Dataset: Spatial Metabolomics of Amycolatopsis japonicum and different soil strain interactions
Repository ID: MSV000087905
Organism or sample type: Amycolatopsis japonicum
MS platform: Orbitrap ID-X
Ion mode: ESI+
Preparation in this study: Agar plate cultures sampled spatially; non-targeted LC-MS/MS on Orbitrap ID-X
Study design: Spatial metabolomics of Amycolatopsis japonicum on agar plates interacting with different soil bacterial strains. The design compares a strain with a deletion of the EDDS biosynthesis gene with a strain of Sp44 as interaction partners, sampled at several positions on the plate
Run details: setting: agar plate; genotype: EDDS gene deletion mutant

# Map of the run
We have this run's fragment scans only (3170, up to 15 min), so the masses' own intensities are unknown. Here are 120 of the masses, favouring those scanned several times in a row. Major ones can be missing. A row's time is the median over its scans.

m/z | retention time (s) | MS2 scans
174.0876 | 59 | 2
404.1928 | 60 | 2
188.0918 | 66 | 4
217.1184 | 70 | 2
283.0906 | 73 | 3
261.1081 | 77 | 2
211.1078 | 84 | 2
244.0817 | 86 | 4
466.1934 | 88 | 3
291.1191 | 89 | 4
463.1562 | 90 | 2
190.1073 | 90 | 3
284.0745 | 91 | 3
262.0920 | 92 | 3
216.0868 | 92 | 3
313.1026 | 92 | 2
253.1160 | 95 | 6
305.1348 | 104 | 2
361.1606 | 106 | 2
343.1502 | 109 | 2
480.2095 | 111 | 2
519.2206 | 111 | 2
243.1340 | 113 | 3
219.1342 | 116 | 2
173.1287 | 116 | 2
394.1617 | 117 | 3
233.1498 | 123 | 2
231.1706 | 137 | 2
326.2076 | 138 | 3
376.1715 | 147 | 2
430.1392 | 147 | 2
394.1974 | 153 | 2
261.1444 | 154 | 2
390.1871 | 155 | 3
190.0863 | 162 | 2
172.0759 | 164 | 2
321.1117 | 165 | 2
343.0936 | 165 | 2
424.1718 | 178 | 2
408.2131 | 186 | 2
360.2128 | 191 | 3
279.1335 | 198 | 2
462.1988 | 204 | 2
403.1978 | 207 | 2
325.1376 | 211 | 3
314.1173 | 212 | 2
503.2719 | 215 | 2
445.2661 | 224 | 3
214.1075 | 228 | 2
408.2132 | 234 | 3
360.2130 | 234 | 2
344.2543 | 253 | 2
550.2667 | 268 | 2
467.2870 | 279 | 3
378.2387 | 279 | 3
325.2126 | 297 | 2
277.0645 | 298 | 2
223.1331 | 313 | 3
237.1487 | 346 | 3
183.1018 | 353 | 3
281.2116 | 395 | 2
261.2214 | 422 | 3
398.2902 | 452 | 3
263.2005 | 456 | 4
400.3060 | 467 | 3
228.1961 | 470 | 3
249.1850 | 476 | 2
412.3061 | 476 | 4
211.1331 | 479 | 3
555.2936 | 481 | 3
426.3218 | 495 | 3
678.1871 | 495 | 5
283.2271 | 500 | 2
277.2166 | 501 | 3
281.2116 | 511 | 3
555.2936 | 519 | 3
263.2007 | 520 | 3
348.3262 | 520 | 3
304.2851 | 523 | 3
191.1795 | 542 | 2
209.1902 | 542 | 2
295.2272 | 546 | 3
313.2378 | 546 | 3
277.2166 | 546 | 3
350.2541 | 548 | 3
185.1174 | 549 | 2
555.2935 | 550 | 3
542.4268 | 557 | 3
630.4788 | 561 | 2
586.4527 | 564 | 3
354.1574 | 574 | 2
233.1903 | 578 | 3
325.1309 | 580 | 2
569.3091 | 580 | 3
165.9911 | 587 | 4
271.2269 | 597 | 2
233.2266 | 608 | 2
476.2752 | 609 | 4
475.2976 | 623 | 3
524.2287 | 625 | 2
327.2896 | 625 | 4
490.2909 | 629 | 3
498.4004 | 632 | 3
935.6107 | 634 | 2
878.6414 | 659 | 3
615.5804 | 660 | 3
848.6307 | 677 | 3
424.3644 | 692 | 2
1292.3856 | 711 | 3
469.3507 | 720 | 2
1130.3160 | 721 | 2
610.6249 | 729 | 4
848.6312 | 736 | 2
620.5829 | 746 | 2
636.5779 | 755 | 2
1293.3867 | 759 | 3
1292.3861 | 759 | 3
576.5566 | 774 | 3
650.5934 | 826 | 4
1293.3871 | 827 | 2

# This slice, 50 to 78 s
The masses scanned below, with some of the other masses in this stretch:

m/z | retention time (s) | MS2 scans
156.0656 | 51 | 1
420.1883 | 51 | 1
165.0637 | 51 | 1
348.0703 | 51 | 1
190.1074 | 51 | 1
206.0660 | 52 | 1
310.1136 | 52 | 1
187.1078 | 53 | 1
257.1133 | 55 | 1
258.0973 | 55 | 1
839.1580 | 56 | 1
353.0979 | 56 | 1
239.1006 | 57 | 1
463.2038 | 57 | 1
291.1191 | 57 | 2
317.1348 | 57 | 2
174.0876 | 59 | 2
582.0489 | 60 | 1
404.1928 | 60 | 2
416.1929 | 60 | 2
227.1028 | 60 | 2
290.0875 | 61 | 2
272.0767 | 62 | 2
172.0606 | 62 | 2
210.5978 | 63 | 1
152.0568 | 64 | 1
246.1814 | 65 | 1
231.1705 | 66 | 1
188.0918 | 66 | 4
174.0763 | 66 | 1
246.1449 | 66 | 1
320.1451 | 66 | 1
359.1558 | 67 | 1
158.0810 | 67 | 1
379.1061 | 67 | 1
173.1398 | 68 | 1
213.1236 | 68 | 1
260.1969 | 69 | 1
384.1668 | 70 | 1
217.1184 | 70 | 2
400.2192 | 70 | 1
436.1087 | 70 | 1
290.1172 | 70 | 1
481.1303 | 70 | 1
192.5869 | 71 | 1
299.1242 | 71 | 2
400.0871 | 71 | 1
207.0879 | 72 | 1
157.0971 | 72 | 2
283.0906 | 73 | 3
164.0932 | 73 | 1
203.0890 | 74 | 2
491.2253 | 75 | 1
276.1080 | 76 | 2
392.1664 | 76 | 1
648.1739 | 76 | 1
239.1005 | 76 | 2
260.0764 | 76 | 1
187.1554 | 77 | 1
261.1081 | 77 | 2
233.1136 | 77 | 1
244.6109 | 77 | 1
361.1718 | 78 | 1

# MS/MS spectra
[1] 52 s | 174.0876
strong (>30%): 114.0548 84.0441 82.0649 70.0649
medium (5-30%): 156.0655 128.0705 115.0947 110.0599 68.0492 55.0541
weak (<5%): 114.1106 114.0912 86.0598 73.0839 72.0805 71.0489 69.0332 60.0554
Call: Composition C6H12N3O3+; not identified further. Estimated probability 0.94.
Structure candidates for C6H11N3O3 [M+H]+, most likely first:
2-oxoarginine, N=C(N)NCCCC(=O)C(=O)O (0.41)
5-(hydrazinylmethylideneamino)-2-oxopentanoic acid, NN=CNCCCC(=O)C(=O)O (0.04)
other (0.55)

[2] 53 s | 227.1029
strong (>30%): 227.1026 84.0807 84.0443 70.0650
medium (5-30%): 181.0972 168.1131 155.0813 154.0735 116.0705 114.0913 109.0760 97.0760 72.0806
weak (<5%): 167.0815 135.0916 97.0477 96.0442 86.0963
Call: C10H15N2O4+; most likely C10H14N2O4 as [M+H]+. No structure assigned. Estimated probability 0.72. Likely class: Carboxylic acids and derivatives.

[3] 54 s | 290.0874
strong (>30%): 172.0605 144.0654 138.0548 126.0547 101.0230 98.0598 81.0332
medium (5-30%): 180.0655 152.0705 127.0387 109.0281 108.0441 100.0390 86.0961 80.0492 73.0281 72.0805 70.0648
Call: C11H16NO8+; most likely C11H15NO8 as [M+H]+. No structure assigned. Estimated probability 0.84. Likely class: Carboxylic acids and derivatives.
Structure candidates for C11H15NO8 [M+H]+, most likely first:
2-succinylamino-6-oxoheptanedioic acid, O=C(O)CCC(=O)NC(CCCC(=O)C(=O)O)C(=O)O (0.48)
other (0.52)

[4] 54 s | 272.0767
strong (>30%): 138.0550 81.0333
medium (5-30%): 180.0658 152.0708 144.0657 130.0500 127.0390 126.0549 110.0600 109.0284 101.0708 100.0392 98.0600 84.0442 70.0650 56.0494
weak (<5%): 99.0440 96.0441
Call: Composition C11H14NO7+; not identified further. Estimated probability 1.00. Likely class: Carboxylic acids and derivatives.
Structure candidates, most likely first:
2-succinylamino-6-oxoheptanedioic acid, O=C(O)CCC(=O)NC(CCCC(=O)C(=O)O)C(=O)O as [M+H-H2O]+ (0.25)
2-(2,5-dioxopyrrolidin-1-yl)-6-oxoheptanedioic acid, O=C(O)C(=O)CCCC(C(=O)O)N1C(=O)CCC1=O as [M+H]+ (0.10)
other (0.65)

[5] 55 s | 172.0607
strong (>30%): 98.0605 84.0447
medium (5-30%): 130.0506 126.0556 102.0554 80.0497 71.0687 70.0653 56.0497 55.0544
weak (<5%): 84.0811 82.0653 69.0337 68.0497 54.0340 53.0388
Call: Composition C7H10NO4+; not identified further. Estimated probability 1.00.

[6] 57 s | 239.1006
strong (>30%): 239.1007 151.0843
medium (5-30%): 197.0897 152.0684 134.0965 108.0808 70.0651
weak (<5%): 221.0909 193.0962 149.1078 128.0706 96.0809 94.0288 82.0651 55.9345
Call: C9H16N2O4, seen as [M+Na]+; assigned to 2,5-Bis(acetylamino)pentanoic acid, CC(=O)NCCCC(NC(C)=O)C(=O)O. Estimated probability 0.92. Likely class: Carboxylic acids and derivatives.
Structure candidates for C9H16N2O4 [M+Na]+, most likely first:
2,5-Bis(acetylamino)pentanoic acid, CC(=O)NCCCC(NC(C)=O)C(=O)O (0.92)
other (0.08)

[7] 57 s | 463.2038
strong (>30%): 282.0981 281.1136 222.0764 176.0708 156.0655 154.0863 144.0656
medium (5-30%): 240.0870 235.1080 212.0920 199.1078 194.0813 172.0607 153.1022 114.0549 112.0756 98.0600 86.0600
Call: By mass alone: 156.0655 C7H10NO3+, 154.0863 C8H12NO2+, 144.0656 C6H10NO3+, 114.0549 C5H8NO2+, 112.0756 C6H10NO+.

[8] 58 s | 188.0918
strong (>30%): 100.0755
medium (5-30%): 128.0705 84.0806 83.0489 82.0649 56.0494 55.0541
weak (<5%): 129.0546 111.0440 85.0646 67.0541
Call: Composition C8H14NO4+; not identified further. Estimated probability 1.00. Likely class: Carboxylic acids and derivatives.

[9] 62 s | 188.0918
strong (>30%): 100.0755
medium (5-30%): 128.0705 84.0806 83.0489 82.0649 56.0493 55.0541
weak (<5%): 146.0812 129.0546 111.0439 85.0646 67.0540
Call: Composition C8H14NO4+; not identified further. Estimated probability 1.00. Likely class: Carboxylic acids and derivatives.

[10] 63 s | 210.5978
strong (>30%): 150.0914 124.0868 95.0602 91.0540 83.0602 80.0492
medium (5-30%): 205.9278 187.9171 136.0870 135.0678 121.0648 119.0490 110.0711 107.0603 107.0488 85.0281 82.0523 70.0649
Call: Unknown.

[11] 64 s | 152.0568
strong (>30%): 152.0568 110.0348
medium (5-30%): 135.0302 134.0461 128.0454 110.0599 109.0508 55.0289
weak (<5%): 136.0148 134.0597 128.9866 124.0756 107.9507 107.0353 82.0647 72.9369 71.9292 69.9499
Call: Composition C5H6N5O+; not identified further. Estimated probability 1.00. Likely class: Imidazopyrimidines.

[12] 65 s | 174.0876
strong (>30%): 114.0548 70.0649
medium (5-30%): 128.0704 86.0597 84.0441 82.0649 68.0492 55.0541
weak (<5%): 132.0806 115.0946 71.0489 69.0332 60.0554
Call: C6H12N3O3+; most likely C6H11N3O3 as [M+H]+. No structure assigned. Estimated probability 0.72.
Structure candidates for C6H11N3O3 [M+H]+, most likely first:
2-oxoarginine, N=C(N)NCCCC(=O)C(=O)O (0.41)
5-(hydrazinylmethylideneamino)-2-oxopentanoic acid, NN=CNCCCC(=O)C(=O)O (0.04)
other (0.55)

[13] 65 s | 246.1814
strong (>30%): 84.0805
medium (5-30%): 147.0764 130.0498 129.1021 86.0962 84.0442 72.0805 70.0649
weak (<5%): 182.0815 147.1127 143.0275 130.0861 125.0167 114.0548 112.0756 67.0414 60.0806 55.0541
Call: Composition C11H24N3O3+; not identified further. Estimated probability 1.00. Likely class: Carboxylic acids and derivatives. May be an in-source fragment.

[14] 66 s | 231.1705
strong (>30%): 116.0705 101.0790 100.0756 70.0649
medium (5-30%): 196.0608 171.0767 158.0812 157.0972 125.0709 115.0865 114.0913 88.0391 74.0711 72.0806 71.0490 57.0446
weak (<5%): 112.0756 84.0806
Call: C11H23N2O3+; most likely C11H22N2O3 as [M+H]+. No structure assigned. Estimated probability 0.95. Likely class: Carboxylic acids and derivatives.

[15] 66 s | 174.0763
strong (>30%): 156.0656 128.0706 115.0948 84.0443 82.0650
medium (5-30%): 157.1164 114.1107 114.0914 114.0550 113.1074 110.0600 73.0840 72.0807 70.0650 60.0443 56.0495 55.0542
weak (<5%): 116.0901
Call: Composition C7H12NO4+; not identified further. Estimated probability 1.00. Likely class: Carboxylic acids and derivatives.
Structure candidates, most likely first:
2-(ethenylamino)pentanedioic acid, C=CNC(CCC(=O)O)C(=O)O as [M+H]+ (0.06)
2-(1-hydroxyethylamino)pentanedioic acid, CC(O)NC(CCC(=O)O)C(=O)O as [M+H-H2O]+ (0.04)
other (0.90)

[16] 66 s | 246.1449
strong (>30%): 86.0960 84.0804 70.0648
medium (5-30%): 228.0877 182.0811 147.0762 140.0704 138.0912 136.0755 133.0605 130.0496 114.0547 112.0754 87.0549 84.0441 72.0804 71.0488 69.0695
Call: C10H20N3O4+; most likely C10H19N3O4 as [M+H]+. No structure assigned. Estimated probability 0.95. Likely class: Carboxylic acids and derivatives.

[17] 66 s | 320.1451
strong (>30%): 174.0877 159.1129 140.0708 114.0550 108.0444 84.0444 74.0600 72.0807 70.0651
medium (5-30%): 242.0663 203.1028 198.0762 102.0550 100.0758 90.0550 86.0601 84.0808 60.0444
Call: Precursor loses C6H10O4 to 174.0877. Ion formula probably C12H22N3O7+. Estimated probability 0.77.
Structure candidates, most likely first:
3''-deamino-3''-oxonicotianamine, O=C(O)C(=O)CCNC(CCN1CCC1C(=O)O)C(=O)O as [M+NH4]+ (0.21)
Thr-Glu-Ala, CC(NC(=O)C(CCC(=O)O)NC(=O)C(N)C(C)O)C(=O)O as [M+H]+ (0.06)
other (0.73)

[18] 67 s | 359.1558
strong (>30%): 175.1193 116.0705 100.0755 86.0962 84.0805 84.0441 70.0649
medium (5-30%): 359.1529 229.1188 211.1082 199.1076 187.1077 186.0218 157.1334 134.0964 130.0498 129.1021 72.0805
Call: By mass alone: 116.0705 C5H10NO2+, 100.0755 C5H10NO+, 86.0962 C5H12N+, 84.0805 C5H10N+, 70.0649 C4H8N+. Formula candidates: C14H23N4O7+ 0.45.

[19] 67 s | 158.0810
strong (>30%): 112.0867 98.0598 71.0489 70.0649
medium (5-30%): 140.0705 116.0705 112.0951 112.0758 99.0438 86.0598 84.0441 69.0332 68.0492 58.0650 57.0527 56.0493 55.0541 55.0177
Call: Composition C7H12NO3+; not identified further. Estimated probability 0.99.

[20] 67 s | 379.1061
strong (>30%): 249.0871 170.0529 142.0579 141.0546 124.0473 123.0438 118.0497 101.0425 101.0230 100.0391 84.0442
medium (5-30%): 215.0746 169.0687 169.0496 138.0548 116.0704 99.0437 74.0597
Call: By mass alone: 141.0546 C7H9O3+, 118.0497 C4H8NO3+, 101.0230 C4H5O3+, 100.0391 C4H6NO2+, 84.0442 C4H6NO+.

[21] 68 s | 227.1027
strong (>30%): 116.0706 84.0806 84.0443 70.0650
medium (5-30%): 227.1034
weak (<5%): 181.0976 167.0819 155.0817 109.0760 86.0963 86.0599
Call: C10H15N2O4+; most likely C10H14N2O4 as [M+H]+. No structure assigned. Estimated probability 0.74. Likely class: Carboxylic acids and derivatives.

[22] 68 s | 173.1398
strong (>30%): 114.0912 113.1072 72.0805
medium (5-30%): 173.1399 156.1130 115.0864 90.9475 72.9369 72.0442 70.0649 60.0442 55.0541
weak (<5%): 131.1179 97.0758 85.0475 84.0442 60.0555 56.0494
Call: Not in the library, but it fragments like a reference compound (CCCCC(=O)NCCCCN=C(N)N) offset by -42.0470 = -C3H6. So [M+H]+ of C7H16N4O. The link is tentative.

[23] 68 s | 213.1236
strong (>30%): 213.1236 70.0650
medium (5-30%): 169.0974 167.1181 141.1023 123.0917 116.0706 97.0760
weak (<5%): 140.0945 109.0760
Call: Tentatively Pro-Pro, O=C(O)C1CCCN1C(=O)C1CCCN1 or a related isomer (C10H16N2O3, [M+H]+). Estimated probability 0.56. Likely class: Carboxylic acids and derivatives.

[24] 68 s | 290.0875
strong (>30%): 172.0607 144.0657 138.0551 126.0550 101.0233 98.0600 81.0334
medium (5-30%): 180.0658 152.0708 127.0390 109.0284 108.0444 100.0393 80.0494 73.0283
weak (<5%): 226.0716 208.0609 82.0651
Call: Composition C11H16NO8+; not identified further. Estimated probability 0.97. Likely class: Carboxylic acids and derivatives.

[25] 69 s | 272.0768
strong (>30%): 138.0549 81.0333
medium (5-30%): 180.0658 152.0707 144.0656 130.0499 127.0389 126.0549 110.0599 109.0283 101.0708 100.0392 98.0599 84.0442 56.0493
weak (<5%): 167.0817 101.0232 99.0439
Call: Composition C11H14NO7+; not identified further. Estimated probability 1.00. Likely class: Carboxylic acids and derivatives.

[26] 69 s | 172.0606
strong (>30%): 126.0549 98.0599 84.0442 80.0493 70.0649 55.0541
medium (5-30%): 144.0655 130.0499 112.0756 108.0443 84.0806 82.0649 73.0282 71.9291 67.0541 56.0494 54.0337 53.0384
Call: Composition C7H10NO4+; not identified further. Estimated probability 1.00.

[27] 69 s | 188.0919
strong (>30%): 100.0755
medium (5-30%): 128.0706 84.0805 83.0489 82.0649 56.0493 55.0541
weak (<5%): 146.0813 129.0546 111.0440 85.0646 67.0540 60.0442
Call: Composition C8H14NO4+; not identified further. Estimated probability 1.00. Likely class: Carboxylic acids and derivatives.

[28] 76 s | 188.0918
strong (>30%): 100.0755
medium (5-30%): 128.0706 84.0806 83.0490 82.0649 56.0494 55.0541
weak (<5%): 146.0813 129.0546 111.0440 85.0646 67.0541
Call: Composition C8H14NO4+; not identified further. Estimated probability 1.00. Likely class: Carboxylic acids and derivatives.

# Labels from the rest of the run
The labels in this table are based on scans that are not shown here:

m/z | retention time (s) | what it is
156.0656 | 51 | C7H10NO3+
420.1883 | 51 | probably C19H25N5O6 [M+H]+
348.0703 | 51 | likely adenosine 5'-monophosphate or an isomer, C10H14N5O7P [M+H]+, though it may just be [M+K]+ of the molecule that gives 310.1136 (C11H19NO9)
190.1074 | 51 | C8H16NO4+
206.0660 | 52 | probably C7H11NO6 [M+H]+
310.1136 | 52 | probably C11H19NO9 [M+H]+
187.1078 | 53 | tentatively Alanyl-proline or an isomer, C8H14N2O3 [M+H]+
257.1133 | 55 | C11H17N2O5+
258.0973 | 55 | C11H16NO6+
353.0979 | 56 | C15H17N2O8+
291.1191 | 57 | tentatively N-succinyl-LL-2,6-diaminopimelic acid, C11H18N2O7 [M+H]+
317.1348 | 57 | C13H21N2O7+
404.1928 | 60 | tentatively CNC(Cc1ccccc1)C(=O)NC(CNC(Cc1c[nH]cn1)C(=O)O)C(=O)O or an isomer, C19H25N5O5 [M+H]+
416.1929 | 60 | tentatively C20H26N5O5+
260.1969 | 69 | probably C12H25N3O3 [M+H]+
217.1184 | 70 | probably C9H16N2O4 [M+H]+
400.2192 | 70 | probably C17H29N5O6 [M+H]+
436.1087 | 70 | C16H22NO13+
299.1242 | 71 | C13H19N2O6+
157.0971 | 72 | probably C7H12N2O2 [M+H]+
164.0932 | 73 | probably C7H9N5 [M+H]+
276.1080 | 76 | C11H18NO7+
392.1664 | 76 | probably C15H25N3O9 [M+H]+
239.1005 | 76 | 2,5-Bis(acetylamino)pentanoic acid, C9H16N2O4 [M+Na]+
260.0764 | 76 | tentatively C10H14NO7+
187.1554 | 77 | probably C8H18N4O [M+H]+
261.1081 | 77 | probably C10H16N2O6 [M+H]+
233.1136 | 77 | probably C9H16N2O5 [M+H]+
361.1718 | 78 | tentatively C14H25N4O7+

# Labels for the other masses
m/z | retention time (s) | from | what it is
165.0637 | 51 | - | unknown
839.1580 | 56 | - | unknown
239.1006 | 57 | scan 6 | 2,5-Bis(acetylamino)pentanoic acid, C9H16N2O4 [M+Na]+
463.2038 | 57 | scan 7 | unknown
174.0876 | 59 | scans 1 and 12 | probably C6H11N3O3 [M+H]+
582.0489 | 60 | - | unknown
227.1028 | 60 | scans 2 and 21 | probably C10H14N2O4 [M+H]+
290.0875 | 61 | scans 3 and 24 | probably C11H15NO8 [M+H]+
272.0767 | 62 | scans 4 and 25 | C11H14NO7+
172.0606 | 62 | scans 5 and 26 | C7H10NO4+
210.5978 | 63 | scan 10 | unknown
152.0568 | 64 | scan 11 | C5H6N5O+
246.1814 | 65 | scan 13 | C11H24N3O3+
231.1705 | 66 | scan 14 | probably C11H22N2O3 [M+H]+
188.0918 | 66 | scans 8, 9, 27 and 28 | C8H14NO4+
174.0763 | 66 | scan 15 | C7H12NO4+
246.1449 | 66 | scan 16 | probably C10H19N3O4 [M+H]+
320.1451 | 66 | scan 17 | tentatively C12H22N3O7+
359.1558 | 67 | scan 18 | unknown
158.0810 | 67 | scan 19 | C7H12NO3+
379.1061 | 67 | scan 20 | unknown
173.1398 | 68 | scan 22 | probably C7H16N4O [M+H]+
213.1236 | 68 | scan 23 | tentatively Pro-Pro or an isomer, C10H16N2O3 [M+H]+
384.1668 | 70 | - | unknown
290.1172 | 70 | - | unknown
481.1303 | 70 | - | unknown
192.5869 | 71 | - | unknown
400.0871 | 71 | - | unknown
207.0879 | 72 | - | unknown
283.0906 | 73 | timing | probably [M+Na]+ of the molecule that gives 261.1081 (C10H16N2O6)
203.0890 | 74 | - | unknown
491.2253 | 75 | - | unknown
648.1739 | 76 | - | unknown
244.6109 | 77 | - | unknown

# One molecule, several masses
- At 77 s, 2 masses probably come from one molecule, C10H16N2O6: 261.1081 [M+H]+ and 283.0906 [M+Na]+.